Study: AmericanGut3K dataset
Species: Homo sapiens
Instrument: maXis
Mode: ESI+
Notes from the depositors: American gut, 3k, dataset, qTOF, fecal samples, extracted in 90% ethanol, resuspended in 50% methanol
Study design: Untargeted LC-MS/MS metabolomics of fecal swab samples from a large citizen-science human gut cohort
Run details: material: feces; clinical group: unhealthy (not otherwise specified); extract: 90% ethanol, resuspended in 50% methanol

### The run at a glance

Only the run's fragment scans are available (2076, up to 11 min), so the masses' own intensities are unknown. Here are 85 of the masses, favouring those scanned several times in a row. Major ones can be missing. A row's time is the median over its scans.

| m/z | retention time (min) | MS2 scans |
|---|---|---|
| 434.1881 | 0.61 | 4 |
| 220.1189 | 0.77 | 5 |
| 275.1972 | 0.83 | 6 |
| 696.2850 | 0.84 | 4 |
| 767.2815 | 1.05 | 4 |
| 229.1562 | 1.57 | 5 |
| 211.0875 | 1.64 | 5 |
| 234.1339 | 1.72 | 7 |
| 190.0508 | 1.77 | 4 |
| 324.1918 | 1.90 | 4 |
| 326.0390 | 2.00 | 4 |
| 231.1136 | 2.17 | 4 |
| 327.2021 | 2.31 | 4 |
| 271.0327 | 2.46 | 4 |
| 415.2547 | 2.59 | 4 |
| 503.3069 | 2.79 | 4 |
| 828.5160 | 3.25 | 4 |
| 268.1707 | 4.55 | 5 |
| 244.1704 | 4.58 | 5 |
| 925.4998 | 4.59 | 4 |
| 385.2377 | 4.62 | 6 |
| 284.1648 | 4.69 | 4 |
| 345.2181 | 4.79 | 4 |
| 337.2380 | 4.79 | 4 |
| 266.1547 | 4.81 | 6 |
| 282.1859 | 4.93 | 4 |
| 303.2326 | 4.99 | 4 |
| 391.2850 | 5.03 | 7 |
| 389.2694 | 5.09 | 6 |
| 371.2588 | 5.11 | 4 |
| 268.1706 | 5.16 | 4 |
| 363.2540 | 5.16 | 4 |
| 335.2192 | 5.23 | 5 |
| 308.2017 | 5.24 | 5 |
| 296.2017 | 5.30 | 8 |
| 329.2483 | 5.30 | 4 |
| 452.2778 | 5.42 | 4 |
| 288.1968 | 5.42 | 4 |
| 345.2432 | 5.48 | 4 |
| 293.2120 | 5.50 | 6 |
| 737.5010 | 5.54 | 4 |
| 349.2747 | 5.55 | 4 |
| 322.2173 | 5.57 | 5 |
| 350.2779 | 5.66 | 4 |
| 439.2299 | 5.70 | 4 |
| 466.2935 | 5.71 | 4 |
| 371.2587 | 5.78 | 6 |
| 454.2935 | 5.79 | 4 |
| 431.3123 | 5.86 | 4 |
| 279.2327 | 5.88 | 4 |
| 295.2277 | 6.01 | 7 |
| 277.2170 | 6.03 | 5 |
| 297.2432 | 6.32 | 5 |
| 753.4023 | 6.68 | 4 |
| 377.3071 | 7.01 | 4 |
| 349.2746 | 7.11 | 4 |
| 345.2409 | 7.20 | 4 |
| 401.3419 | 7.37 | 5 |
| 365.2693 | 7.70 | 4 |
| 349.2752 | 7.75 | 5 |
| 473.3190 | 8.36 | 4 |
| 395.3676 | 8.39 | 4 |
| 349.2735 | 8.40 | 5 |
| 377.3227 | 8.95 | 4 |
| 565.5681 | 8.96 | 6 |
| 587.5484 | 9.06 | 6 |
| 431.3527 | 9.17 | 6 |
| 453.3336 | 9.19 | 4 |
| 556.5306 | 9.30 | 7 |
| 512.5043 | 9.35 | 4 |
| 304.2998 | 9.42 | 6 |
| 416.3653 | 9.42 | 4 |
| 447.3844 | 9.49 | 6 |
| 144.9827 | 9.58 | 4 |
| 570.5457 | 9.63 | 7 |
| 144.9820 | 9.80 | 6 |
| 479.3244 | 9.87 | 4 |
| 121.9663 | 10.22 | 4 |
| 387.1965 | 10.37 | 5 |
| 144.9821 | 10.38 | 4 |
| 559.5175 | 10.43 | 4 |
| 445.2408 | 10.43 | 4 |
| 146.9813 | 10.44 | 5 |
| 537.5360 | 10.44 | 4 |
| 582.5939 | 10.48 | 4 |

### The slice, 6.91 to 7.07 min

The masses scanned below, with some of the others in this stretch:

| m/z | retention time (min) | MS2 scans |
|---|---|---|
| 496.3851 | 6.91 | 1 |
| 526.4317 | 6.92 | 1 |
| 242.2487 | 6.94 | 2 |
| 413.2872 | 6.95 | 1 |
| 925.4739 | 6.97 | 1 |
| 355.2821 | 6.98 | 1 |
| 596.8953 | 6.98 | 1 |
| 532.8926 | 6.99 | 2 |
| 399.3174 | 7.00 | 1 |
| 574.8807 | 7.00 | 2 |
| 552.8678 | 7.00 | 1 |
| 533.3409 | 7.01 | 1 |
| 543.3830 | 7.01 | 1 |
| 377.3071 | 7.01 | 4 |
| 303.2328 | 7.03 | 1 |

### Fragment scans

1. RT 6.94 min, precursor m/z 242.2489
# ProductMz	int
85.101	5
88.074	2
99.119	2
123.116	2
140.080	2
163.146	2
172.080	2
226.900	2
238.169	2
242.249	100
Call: Ion formula C15H32NO+; adduct and structure open. A better scan would help confirm this.

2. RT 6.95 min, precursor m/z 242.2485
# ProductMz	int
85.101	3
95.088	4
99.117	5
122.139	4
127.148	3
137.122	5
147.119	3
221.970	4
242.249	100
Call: Ion formula probably C15H32NO+.

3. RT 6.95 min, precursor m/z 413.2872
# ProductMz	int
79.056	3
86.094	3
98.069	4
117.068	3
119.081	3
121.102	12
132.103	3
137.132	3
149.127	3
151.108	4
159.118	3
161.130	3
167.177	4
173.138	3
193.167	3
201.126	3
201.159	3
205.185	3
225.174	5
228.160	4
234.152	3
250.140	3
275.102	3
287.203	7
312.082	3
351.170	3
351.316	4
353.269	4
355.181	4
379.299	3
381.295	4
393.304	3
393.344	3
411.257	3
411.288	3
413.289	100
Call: Mass differences fit C2H4O2 to 353.269. Small ions: 159.118 C12H15+, 151.108 C5H15N2O3+, 132.103 C6H14NO2+, 121.102 C9H13+, 119.081 C4H11N2O2+.

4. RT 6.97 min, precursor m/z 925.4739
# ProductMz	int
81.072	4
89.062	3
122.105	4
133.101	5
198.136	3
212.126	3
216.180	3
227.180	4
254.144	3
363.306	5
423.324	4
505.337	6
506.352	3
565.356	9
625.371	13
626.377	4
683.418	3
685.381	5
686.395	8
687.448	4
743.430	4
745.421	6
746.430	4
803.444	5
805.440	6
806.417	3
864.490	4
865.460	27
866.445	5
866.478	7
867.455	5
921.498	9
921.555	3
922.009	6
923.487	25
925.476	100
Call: Ion formula probably C45H74NaO18+. A better scan would help confirm this.
Peak formulas, by exact mass:
- 227.180 C17H23+
- 423.324 C27H44NaO2+
- 625.371 C35H54NaO8+
- 686.395 C35H58O13+•
- 806.417 C42H62O15+•
- 864.490 C44H73NaO15+•
- 865.460 C43H70NaO16+
- 925.476 C45H74NaO18+ (precursor)

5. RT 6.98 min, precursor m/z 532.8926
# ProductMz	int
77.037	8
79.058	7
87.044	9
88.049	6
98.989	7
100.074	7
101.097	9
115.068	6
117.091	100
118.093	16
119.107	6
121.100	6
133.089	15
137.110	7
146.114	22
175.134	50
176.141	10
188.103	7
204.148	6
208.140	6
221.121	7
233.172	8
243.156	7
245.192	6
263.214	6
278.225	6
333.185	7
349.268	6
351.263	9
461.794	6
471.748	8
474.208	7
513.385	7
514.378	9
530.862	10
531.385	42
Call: Small ions: 119.107 C6H15O2+, 101.097 C6H13O+, 87.044 C4H7O2+.

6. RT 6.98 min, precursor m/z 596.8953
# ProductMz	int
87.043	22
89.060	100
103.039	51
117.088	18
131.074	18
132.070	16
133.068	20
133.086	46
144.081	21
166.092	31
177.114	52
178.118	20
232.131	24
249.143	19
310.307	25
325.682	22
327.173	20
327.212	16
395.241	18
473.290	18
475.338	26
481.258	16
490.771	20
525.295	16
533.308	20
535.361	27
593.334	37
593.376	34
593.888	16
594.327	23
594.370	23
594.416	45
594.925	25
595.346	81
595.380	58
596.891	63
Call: Small ions: 144.081 C10H10N+, 103.039 C4H7O3+, 89.060 C4H9O2+. Often a marker: 89.060 (polyethylene glycol unit); isomers are possible.

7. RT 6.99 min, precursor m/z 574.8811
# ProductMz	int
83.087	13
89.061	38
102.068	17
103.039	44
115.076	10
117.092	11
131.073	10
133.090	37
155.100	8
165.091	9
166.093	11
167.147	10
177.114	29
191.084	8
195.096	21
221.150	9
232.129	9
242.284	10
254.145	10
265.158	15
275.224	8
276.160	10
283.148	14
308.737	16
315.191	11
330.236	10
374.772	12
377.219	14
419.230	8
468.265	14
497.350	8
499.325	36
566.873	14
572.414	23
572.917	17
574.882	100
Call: Small ions: 117.092 C6H13O2+, 115.076 C6H11O2+, 103.039 C4H7O3+, 89.061 C4H9O2+, 83.087 C6H11+. Often a marker: 89.061 (polyethylene glycol unit); isomers are possible.

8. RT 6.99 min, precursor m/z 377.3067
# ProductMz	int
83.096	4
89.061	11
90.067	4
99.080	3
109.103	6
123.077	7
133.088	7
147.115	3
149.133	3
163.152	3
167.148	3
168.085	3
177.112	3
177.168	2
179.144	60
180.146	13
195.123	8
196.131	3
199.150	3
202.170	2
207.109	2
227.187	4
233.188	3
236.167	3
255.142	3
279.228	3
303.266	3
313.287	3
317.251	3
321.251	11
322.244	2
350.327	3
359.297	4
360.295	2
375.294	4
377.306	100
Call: C24H41O3+; most likely C24H40O3 as [M+H]+. No structure assigned. A better scan would help confirm this.
Peak formulas, by exact mass:
- 99.080 C6H11O+
- 149.133 C11H17+
- 179.144 C12H19O+
- 317.251 C21H33O2+
- 359.297 C24H39O2+
- 377.306 C24H41O3+ (precursor)

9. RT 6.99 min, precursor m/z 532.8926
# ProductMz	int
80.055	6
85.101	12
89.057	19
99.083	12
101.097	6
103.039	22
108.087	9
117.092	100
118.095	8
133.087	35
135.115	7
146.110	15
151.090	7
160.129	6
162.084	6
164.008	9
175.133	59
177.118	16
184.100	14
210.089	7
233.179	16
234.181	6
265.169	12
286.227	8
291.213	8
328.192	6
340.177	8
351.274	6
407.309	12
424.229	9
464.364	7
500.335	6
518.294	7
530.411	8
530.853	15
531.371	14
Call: Small ions: 117.092 C6H13O2+, 103.039 C4H7O3+, 101.097 C6H13O+, 85.101 C6H13+.

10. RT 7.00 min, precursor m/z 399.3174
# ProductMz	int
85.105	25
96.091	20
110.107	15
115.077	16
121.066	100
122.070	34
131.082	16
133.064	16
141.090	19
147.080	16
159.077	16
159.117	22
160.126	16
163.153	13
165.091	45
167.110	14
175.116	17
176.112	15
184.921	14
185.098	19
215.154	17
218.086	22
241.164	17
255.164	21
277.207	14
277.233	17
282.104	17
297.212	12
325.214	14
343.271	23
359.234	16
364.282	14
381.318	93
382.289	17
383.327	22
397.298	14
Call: Mass differences fit H2O + NH3 to 364.282. Small ions: 159.117 C12H15+, 121.066 C8H9O+, 115.077 C6H11O2+.

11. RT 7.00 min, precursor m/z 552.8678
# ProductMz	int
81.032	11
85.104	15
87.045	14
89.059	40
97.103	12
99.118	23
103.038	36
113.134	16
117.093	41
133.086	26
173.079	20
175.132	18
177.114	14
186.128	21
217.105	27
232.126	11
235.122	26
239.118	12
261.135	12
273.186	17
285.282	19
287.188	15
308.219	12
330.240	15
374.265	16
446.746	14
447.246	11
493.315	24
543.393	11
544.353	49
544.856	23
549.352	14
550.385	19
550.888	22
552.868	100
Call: Small ions: 113.134 C8H17+, 99.118 C7H15+, 97.103 C7H13+, 87.045 C4H7O2+.

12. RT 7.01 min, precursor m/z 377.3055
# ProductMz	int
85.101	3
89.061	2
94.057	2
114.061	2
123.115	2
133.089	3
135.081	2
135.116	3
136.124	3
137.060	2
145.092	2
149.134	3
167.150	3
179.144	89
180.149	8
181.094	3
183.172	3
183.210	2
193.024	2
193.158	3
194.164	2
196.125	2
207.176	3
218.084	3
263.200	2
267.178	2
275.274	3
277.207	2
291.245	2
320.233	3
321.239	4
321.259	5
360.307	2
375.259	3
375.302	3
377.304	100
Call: Ranked ion formulas (unconfirmed): C24H41O3+ 0.68.

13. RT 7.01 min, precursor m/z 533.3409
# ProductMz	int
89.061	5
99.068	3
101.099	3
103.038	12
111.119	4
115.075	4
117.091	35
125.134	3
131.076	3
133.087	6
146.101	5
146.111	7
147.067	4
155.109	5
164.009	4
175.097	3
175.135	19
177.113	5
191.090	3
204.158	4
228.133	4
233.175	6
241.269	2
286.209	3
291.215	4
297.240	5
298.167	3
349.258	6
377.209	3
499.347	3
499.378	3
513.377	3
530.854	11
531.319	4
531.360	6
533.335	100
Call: Small ions: 125.134 C9H17+, 89.061 C4H9O2+.

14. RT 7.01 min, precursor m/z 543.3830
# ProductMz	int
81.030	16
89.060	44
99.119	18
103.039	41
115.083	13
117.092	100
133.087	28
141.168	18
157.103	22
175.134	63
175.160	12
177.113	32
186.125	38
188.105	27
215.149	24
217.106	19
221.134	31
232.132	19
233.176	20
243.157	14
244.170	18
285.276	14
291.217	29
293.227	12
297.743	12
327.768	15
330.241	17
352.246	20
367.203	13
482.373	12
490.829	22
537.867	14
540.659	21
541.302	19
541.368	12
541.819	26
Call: Small ions: 157.103 C12H13+, 117.092 C6H13O2+, 103.039 C4H7O3+, 89.060 C4H9O2+. Often a marker: 89.060 (polyethylene glycol unit); isomers are possible.

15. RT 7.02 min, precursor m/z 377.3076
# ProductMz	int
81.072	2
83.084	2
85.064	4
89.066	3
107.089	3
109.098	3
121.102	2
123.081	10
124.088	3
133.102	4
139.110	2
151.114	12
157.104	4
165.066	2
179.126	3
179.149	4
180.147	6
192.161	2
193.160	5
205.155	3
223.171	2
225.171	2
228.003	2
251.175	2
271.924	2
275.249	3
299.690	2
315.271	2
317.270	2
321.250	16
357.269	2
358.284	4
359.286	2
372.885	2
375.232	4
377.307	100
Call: Ion formula probably C24H41O3+. A better scan would help confirm this.

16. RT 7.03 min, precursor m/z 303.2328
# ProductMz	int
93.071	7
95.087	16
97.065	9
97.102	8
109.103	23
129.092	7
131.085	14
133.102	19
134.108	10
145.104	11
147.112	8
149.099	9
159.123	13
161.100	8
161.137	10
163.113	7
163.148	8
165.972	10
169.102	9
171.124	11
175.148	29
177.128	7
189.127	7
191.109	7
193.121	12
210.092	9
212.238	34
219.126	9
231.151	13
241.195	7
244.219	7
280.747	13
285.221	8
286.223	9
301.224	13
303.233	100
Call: Ion formula C20H31O2+; adduct and structure open.

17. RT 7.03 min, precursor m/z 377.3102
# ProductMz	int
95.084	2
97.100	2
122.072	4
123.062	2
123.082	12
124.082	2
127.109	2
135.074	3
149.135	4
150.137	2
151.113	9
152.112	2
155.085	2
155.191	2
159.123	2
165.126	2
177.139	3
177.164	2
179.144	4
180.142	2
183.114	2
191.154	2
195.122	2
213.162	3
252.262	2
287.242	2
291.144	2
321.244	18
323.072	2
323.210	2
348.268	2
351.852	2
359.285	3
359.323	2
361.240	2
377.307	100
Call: Small ions: 151.113 C10H15O+, 123.082 C8H11O+.

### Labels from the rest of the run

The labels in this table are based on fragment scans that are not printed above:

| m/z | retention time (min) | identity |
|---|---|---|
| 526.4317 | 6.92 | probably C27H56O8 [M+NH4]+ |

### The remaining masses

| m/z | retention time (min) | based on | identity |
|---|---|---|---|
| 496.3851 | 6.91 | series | probably a PEG-type polymer or detergent, one of a series 44.026 Da apart in neutral mass |
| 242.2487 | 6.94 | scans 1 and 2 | probably C15H32NO+ |
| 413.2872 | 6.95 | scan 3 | unknown |
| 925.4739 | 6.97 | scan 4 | tentatively C45H74NaO18+ |
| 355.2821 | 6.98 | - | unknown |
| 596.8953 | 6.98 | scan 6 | unknown |
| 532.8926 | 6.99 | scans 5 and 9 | unknown |
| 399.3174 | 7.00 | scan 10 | unknown |
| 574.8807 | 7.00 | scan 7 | unknown |
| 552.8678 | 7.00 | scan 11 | unknown |
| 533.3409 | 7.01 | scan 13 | unknown |
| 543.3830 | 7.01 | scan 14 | unknown |
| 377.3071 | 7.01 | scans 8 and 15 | probably C24H40O3 [M+H]+ |
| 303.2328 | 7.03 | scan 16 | probably C20H31O2+ |